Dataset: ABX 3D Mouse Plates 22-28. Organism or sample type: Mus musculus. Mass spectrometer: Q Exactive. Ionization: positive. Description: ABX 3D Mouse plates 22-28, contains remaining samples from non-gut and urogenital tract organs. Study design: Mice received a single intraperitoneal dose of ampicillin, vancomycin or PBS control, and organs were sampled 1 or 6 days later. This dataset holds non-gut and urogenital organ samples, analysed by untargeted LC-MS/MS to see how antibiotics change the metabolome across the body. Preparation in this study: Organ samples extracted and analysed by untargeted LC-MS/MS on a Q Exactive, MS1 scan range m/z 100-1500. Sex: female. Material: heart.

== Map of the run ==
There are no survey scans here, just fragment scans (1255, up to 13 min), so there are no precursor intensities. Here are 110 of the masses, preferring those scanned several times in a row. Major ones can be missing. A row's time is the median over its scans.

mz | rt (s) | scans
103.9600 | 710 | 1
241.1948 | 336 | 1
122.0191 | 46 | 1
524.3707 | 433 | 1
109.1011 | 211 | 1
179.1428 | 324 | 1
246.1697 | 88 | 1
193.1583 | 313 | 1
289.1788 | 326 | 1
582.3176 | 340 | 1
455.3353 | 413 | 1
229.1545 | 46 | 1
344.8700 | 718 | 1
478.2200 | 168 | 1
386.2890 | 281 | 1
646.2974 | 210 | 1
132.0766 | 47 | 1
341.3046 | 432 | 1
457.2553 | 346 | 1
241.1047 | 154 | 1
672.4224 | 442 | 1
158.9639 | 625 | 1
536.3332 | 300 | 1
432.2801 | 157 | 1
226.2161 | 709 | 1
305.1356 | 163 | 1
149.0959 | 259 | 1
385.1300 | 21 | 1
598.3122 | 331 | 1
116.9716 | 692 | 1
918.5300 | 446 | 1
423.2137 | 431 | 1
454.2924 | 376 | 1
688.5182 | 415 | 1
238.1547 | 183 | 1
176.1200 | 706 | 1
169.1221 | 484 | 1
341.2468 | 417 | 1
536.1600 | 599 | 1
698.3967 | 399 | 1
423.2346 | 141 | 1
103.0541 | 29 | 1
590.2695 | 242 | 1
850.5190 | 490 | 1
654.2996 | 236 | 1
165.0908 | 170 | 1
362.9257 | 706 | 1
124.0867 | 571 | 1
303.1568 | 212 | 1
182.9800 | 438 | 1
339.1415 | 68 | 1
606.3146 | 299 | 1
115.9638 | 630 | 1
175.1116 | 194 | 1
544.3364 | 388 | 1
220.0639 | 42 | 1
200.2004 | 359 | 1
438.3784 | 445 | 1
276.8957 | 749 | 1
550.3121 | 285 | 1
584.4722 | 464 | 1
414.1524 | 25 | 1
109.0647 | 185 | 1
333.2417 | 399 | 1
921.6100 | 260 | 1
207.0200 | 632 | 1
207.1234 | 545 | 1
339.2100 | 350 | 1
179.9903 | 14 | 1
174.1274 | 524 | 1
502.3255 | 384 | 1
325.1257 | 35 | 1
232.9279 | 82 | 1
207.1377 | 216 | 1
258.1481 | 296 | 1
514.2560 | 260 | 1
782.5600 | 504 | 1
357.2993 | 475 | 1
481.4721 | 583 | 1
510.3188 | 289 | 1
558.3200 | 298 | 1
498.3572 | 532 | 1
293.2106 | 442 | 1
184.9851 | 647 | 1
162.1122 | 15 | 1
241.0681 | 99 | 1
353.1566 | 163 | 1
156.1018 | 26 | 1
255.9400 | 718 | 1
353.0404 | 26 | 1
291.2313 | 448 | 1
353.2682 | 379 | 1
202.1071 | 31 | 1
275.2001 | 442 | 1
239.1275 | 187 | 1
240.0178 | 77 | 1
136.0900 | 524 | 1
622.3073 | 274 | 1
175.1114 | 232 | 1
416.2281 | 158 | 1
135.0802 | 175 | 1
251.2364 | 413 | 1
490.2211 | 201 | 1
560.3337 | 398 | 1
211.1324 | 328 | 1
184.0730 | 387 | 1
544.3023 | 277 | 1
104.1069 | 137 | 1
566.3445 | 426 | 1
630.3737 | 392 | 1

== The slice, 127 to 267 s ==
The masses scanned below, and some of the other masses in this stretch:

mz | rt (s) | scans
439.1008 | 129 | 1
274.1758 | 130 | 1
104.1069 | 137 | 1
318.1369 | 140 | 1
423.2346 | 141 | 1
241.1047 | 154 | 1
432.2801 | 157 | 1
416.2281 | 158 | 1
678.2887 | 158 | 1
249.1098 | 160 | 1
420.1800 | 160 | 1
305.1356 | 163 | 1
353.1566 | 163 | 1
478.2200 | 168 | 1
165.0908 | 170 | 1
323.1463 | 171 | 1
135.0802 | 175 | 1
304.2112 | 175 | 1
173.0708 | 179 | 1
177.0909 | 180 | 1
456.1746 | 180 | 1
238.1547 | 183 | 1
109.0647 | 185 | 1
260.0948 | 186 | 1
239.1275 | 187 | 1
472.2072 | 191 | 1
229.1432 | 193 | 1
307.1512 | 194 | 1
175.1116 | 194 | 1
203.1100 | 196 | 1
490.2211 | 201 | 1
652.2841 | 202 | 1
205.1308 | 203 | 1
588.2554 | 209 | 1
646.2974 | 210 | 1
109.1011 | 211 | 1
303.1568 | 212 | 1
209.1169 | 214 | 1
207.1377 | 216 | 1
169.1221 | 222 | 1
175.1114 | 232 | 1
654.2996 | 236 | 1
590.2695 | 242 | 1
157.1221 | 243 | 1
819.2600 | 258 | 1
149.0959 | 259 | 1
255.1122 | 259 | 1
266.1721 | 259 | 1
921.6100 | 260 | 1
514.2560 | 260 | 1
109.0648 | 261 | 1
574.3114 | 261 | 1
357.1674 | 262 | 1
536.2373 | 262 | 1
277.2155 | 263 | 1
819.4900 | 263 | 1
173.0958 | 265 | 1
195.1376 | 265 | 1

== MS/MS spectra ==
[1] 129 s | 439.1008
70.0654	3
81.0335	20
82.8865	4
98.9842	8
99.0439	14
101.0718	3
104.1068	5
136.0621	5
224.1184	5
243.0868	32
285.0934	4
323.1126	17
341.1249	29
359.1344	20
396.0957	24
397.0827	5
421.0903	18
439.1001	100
Ion formula C17H20N4O8P+; adduct and structure open. (p = 0.99). Class: Pteridines and derivatives.
Annotated peaks:
- 70.0654 C4H8N+
- 81.0335 C5H5O+
- 98.9842 H4O4P+
- 99.0439 C5H7O2+
- 101.0718 C4H9N2O+
- 104.1068 C5H14NO+
- 136.0621 C7H8N2O+•
- 224.1184 C14H14N3+
- 341.1249 C17H17N4O4+
- 359.1344 C17H19N4O5+
- 396.0957 C16H19N3O7P+
- 421.0903 C17H18N4O7P+
- 439.1001 C17H20N4O8P+ precursor

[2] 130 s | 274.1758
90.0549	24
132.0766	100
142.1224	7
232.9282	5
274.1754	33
Formula C12H23N3O4 ([M+H]+), rings plus double bonds: 3. No structure assigned.
Annotated peaks:
- 90.0549 C3H8NO2+
- 132.0766 C4H10N3O2+
- 142.1224 C8H16NO+
- 274.1754 C12H24N3O4+ precursor

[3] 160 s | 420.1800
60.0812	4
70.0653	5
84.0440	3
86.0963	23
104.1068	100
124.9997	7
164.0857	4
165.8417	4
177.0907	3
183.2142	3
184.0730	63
Ion C25H26NO5+; neutral C25H25NO5, RDBE 14; structure open.
Annotated peaks:
- 70.0653 C4H8N+
- 86.0963 C5H12N+
- 104.1068 C5H14NO+

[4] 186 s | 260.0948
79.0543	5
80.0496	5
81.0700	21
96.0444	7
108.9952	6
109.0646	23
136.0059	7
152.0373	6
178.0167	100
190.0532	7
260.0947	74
Formula only (level 4): ion C11H18NO4S+; adduct uncertain.
Annotated peaks:
- 79.0543 C6H7+
- 80.0496 C5H6N+
- 81.0700 C6H9+
- 96.0444 C5H6NO+
- 108.9952 C2H5O3S+
- 109.0646 C7H9O+
- 136.0059 C3H6NO3S+
- 152.0373 C4H10NO3S+
- 178.0167 C5H8NO4S+
- 190.0532 C7H12NO3S+
- 260.0947 C11H18NO4S+ precursor

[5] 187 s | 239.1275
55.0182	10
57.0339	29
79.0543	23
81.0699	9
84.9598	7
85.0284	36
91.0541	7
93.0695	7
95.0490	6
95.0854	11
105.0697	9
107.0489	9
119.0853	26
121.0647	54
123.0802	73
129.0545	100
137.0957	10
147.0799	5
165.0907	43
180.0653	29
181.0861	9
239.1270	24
Ion formula C13H19O4+; adduct and structure open. (p = 0.99).
Annotated peaks:
- 55.0182 C3H3O+
- 57.0339 C3H5O+
- 79.0543 C6H7+
- 81.0699 C6H9+
- 85.0284 C4H5O2+
- 91.0541 C7H7+
- 93.0695 C7H9+
- 95.0490 C6H7O+
- 95.0854 C7H11+
- 105.0697 C8H9+
- 107.0489 C7H7O+
- 119.0853 C9H11+
- 121.0647 C8H9O+
- 123.0802 C8H11O+
- 129.0545 C6H9O3+
- 137.0957 C9H13O+
- 147.0799 C10H11O+
- 165.0907 C10H13O2+
- 181.0861 C10H13O3+
- 239.1270 C13H19O4+ precursor

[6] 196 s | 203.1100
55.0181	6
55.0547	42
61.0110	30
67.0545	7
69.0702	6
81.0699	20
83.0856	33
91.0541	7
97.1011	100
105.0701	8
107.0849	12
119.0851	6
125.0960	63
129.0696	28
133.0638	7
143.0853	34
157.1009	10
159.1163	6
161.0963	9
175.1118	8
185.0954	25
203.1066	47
Ion formula C10H19O2S+; adduct and structure open. (p = 0.98).
Annotated peaks:
- 55.0181 C3H3O+
- 55.0547 C4H7+
- 61.0110 C2H5S+
- 67.0545 C5H7+
- 69.0702 C5H9+
- 81.0699 C6H9+
- 83.0856 C6H11+
- 91.0541 C7H7+
- 97.1011 C7H13+
- 105.0701 C8H9+
- 107.0849 C8H11+
- 119.0851 C9H11+
- 125.0960 C8H13O+

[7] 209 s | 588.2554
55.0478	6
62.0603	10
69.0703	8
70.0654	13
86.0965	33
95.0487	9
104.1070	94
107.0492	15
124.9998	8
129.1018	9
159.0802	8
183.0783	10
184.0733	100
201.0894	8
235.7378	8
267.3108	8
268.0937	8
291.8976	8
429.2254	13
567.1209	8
By mass alone: 129.1018 C6H13N2O+, 107.0492 C7H7O+, 104.1070 C5H14NO+, 95.0487 C6H7O+, 86.0965 C5H12N+, 70.0654 C4H8N+, 69.0703 C5H9+, 62.0603 C2H8NO+.

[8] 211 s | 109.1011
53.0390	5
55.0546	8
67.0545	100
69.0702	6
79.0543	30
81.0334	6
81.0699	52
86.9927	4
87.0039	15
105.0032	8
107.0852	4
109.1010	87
Ion formula C8H13+; adduct and structure open. (p = 1.00).
Annotated peaks:
- 53.0390 C4H5+
- 55.0546 C4H7+
- 67.0545 C5H7+
- 69.0702 C5H9+
- 79.0543 C6H7+
- 81.0699 C6H9+
- 109.1010 C8H13+ precursor

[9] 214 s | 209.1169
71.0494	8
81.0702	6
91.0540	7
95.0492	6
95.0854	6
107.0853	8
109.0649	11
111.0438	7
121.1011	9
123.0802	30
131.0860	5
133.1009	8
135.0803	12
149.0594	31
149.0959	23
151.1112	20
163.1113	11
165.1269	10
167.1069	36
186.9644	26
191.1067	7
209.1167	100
Ion formula C12H17O3+; adduct and structure open. (p = 0.99).
Annotated peaks:
- 71.0494 C4H7O+
- 81.0702 C6H9+
- 91.0540 C7H7+
- 95.0492 C6H7O+
- 95.0854 C7H11+
- 107.0853 C8H11+
- 109.0649 C7H9O+
- 111.0438 C6H7O2+
- 121.1011 C9H13+
- 123.0802 C8H11O+
- 131.0860 C10H11+
- 133.1009 C10H13+
- 135.0803 C9H11O+
- 149.0594 C9H9O2+
- 149.0959 C10H13O+
- 151.1112 C10H15O+
- 163.1113 C11H15O+
- 165.1269 C11H17O+
- 167.1069 C10H15O2+
- 191.1067 C12H15O2+
- 209.1167 C12H17O3+ precursor

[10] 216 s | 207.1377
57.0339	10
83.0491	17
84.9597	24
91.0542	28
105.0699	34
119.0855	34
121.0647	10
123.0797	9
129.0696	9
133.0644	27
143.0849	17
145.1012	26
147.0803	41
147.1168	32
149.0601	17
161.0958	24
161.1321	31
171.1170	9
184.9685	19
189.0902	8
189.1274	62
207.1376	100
Ion formula C13H19O2+; adduct and structure open. (p = 1.00).
Annotated peaks:
- 57.0339 C3H5O+
- 83.0491 C5H7O+
- 91.0542 C7H7+
- 105.0699 C8H9+
- 119.0855 C9H11+
- 121.0647 C8H9O+
- 123.0797 C8H11O+
- 129.0696 C10H9+
- 133.0644 C9H9O+
- 143.0849 C11H11+
- 145.1012 C11H13+
- 147.0803 C10H11O+
- 147.1168 C11H15+
- 149.0601 C9H9O2+
- 161.0958 C11H13O+
- 161.1321 C12H17+
- 171.1170 C13H15+
- 189.1274 C13H17O+
- 207.1376 C13H19O2+ precursor

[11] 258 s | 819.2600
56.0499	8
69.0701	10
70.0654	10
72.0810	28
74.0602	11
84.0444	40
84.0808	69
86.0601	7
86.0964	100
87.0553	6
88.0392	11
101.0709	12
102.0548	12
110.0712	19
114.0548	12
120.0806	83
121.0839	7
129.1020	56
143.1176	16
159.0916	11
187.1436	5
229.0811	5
By mass alone: 159.0916 C10H11N2+, 143.1176 C7H15N2O+, 129.1020 C6H13N2O+, 120.0806 C8H10N+, 114.0548 C5H8NO2+, 110.0712 C5H8N3+, 102.0548 C4H8NO2+, 101.0709 C4H9N2O+, 88.0392 C3H6NO2+, 87.0553 C3H7N2O+, 86.0964 C5H12N+, 86.0601 C4H8NO+, 84.0808 C5H10N+, 84.0444 C4H6NO+, 74.0602 C3H8NO+, 72.0810 C4H10N+, 70.0654 C4H8N+, 69.0701 C5H9+, 56.0499 C3H6N+.

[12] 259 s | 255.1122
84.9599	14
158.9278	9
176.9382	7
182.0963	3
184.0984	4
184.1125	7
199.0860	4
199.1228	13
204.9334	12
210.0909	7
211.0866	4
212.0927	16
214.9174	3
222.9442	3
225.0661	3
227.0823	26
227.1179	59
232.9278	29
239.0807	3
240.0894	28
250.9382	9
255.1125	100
Likely formula C15H14N2O2 ([M+H]+, ion C15H15N2O2+). (p = 0.82).
Annotated peaks:
- 182.0963 C13H12N+
- 184.1125 C13H14N+
- 199.0860 C12H11N2O+
- 199.1228 C13H15N2+
- 210.0909 C14H12NO+
- 211.0866 C13H11N2O+
- 225.0661 C13H9N2O2+
- 227.0823 C13H11N2O2+
- 227.1179 C14H15N2O+
- 239.0807 C14H11N2O2+
- 240.0894 C14H12N2O2+•
- 255.1125 C15H15N2O2+ precursor

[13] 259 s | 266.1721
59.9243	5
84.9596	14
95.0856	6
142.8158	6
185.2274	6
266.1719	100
Best ion formula, uncertain: C13H25NNaO3+. This ion alone may not settle the call.

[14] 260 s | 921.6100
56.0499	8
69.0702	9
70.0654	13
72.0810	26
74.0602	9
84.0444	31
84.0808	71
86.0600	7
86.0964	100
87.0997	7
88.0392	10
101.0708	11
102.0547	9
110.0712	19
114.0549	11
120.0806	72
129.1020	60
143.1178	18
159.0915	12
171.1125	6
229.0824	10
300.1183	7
By mass alone: 171.1125 C8H15N2O2+, 159.0915 C10H11N2+, 143.1178 C7H15N2O+, 129.1020 C6H13N2O+, 120.0806 C8H10N+, 114.0549 C5H8NO2+, 110.0712 C5H8N3+, 102.0547 C4H8NO2+, 101.0708 C4H9N2O+, 88.0392 C3H6NO2+, 86.0964 C5H12N+, 86.0600 C4H8NO+, 84.0808 C5H10N+, 84.0444 C4H6NO+, 74.0602 C3H8NO+, 72.0810 C4H10N+, 70.0654 C4H8N+, 69.0702 C5H9+, 56.0499 C3H6N+.

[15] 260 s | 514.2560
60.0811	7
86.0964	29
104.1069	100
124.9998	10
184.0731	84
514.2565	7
Ranked ion formulas (unconfirmed): C25H41NO8P+, score 0.86. If right, neutral C25H40NO8P, [M+H]+. If C25H41NO8P+: assigned ions: 184.0731 C5H15NO4P+, 124.9998 C2H6O4P+, 104.1069 C5H14NO+, 86.0964 C5H12N+, 60.0811 C3H10N+.

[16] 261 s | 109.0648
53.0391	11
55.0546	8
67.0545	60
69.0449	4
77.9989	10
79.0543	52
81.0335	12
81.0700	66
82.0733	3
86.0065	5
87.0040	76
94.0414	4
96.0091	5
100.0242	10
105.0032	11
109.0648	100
Ion formula C7H9O+; adduct and structure open. (p = 1.00).
Ranked candidates for C7H8O [M+H]+:
- Benzyl alcohol, OCc1ccccc1: 0.07
- 2-propenylfuran, CC=Cc1ccco1: 0.04
- other: 0.89
Annotated peaks:
- 53.0391 C4H5+
- 55.0546 C4H7+
- 67.0545 C5H7+
- 79.0543 C6H7+
- 81.0335 C5H5O+
- 81.0700 C6H9+
- 109.0648 C7H9O+ precursor

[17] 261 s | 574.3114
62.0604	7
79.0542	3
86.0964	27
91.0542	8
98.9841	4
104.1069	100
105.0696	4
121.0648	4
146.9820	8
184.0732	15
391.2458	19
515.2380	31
Tentatively the lipid LPC 18:2;O2 (C26H50NO9P, [M+Na]+). (p = 0.77).
Annotated peaks:
- 62.0604 C2H8NO+
- 86.0964 C5H12N+
- 91.0542 C7H7+
- 104.1069 C5H14NO+
- 146.9820 C2H5NaO4P+
- 391.2458 C21H36NaO5+
- 515.2380 C23H41NaO9P+

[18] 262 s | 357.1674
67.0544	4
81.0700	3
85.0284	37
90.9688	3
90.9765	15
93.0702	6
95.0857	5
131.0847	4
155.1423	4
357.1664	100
By mass alone: 95.0857 C7H11+, 93.0702 C7H9+, 85.0284 C4H5O2+, 81.0700 C6H9+, 67.0544 C5H7+.

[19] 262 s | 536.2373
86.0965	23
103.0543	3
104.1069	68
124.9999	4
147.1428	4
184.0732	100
Ranked ion formulas (unconfirmed): C25H40NNaO8P+, score 0.77. If right, neutral C25H40NO8P, [M+Na]+. If C25H40NNaO8P+: assigned ions: 104.1069 C5H14NO+, 86.0965 C5H12N+.

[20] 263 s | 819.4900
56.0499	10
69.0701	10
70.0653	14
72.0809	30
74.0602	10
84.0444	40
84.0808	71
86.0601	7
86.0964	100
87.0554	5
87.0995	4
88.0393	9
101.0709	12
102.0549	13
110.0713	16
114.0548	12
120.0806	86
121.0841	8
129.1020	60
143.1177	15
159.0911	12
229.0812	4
By mass alone: 159.0911 C10H11N2+, 143.1177 C7H15N2O+, 129.1020 C6H13N2O+, 120.0806 C8H10N+, 114.0548 C5H8NO2+, 110.0713 C5H8N3+, 102.0549 C4H8NO2+, 101.0709 C4H9N2O+, 88.0393 C3H6NO2+, 87.0554 C3H7N2O+, 86.0964 C5H12N+, 86.0601 C4H8NO+, 84.0808 C5H10N+, 84.0444 C4H6NO+, 74.0602 C3H8NO+, 72.0809 C4H10N+, 70.0653 C4H8N+, 69.0701 C5H9+, 56.0499 C3H6N+.

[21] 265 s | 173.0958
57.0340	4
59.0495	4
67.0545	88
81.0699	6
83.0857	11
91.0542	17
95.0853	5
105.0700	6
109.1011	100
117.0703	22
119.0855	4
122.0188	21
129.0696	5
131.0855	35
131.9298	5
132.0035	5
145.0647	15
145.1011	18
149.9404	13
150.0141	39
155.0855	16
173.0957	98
Ion formula C12H13O+; adduct and structure open. (p = 0.99).
Annotated peaks:
- 57.0340 C3H5O+
- 67.0545 C5H7+
- 81.0699 C6H9+
- 91.0542 C7H7+
- 105.0700 C8H9+
- 117.0703 C9H9+
- 119.0855 C9H11+
- 129.0696 C10H9+
- 131.0855 C10H11+
- 145.0647 C10H9O+
- 145.1011 C11H13+
- 155.0855 C12H11+
- 173.0957 C12H13O+ precursor

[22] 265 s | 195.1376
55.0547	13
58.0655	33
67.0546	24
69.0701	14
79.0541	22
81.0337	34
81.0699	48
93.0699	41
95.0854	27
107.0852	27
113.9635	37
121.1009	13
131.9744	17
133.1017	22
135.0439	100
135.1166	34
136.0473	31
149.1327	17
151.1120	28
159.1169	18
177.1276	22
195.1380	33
Ion formula C12H19O2+; adduct and structure open. (p = 1.00).
Annotated peaks:
- 55.0547 C4H7+
- 67.0546 C5H7+
- 69.0701 C5H9+
- 79.0541 C6H7+
- 81.0337 C5H5O+
- 81.0699 C6H9+
- 93.0699 C7H9+
- 95.0854 C7H11+
- 107.0852 C8H11+
- 121.1009 C9H13+
- 133.1017 C10H13+
- 135.1166 C10H15+
- 149.1327 C11H17+
- 151.1120 C10H15O+
- 159.1169 C12H15+
- 177.1276 C12H17O+
- 195.1380 C12H19O2+ precursor

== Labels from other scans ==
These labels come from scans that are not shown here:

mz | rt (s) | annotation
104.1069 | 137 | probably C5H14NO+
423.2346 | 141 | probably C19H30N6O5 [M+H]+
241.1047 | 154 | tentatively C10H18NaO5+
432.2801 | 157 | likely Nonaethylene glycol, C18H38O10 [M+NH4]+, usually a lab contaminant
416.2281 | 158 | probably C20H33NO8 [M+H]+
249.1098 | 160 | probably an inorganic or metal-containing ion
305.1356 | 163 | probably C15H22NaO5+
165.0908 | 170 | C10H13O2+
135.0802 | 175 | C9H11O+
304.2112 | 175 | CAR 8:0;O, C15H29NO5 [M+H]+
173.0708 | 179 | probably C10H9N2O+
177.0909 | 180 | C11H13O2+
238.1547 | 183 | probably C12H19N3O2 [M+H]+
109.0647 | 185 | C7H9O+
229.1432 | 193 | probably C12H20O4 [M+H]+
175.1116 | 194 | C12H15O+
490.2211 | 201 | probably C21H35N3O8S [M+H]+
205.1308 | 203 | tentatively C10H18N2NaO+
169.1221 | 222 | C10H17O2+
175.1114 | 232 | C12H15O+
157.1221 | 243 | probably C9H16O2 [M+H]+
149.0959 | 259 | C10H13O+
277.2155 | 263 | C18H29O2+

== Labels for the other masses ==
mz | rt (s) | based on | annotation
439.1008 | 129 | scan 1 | C17H20N4O8P+
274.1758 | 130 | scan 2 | probably C12H23N3O4 [M+H]+
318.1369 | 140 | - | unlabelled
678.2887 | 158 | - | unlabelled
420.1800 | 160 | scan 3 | C25H26NO5+
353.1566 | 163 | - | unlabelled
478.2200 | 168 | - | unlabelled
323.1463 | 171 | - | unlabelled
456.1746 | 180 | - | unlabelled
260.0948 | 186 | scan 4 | C11H18NO4S+
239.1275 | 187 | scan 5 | C13H19O4+
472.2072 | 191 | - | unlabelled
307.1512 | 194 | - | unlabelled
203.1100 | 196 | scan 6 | C10H19O2S+
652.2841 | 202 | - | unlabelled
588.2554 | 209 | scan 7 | unlabelled
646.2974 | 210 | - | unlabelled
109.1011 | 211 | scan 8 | C8H13+
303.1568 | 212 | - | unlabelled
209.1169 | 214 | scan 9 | C12H17O3+
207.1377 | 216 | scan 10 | C13H19O2+
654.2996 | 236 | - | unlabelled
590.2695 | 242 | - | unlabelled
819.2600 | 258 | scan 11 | unlabelled
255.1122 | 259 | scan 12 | probably C15H14N2O2 [M+H]+
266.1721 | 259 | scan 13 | tentatively C13H25NNaO3+
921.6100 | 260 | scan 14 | unlabelled
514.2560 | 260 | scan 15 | unlabelled
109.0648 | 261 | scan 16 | C7H9O+
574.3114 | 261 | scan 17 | tentatively LPC 18:2;O2, C26H50NO9P [M+Na]+
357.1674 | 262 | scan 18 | unlabelled
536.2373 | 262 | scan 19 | unlabelled
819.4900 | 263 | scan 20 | unlabelled
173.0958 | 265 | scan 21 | C12H13O+
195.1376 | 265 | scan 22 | C12H19O2+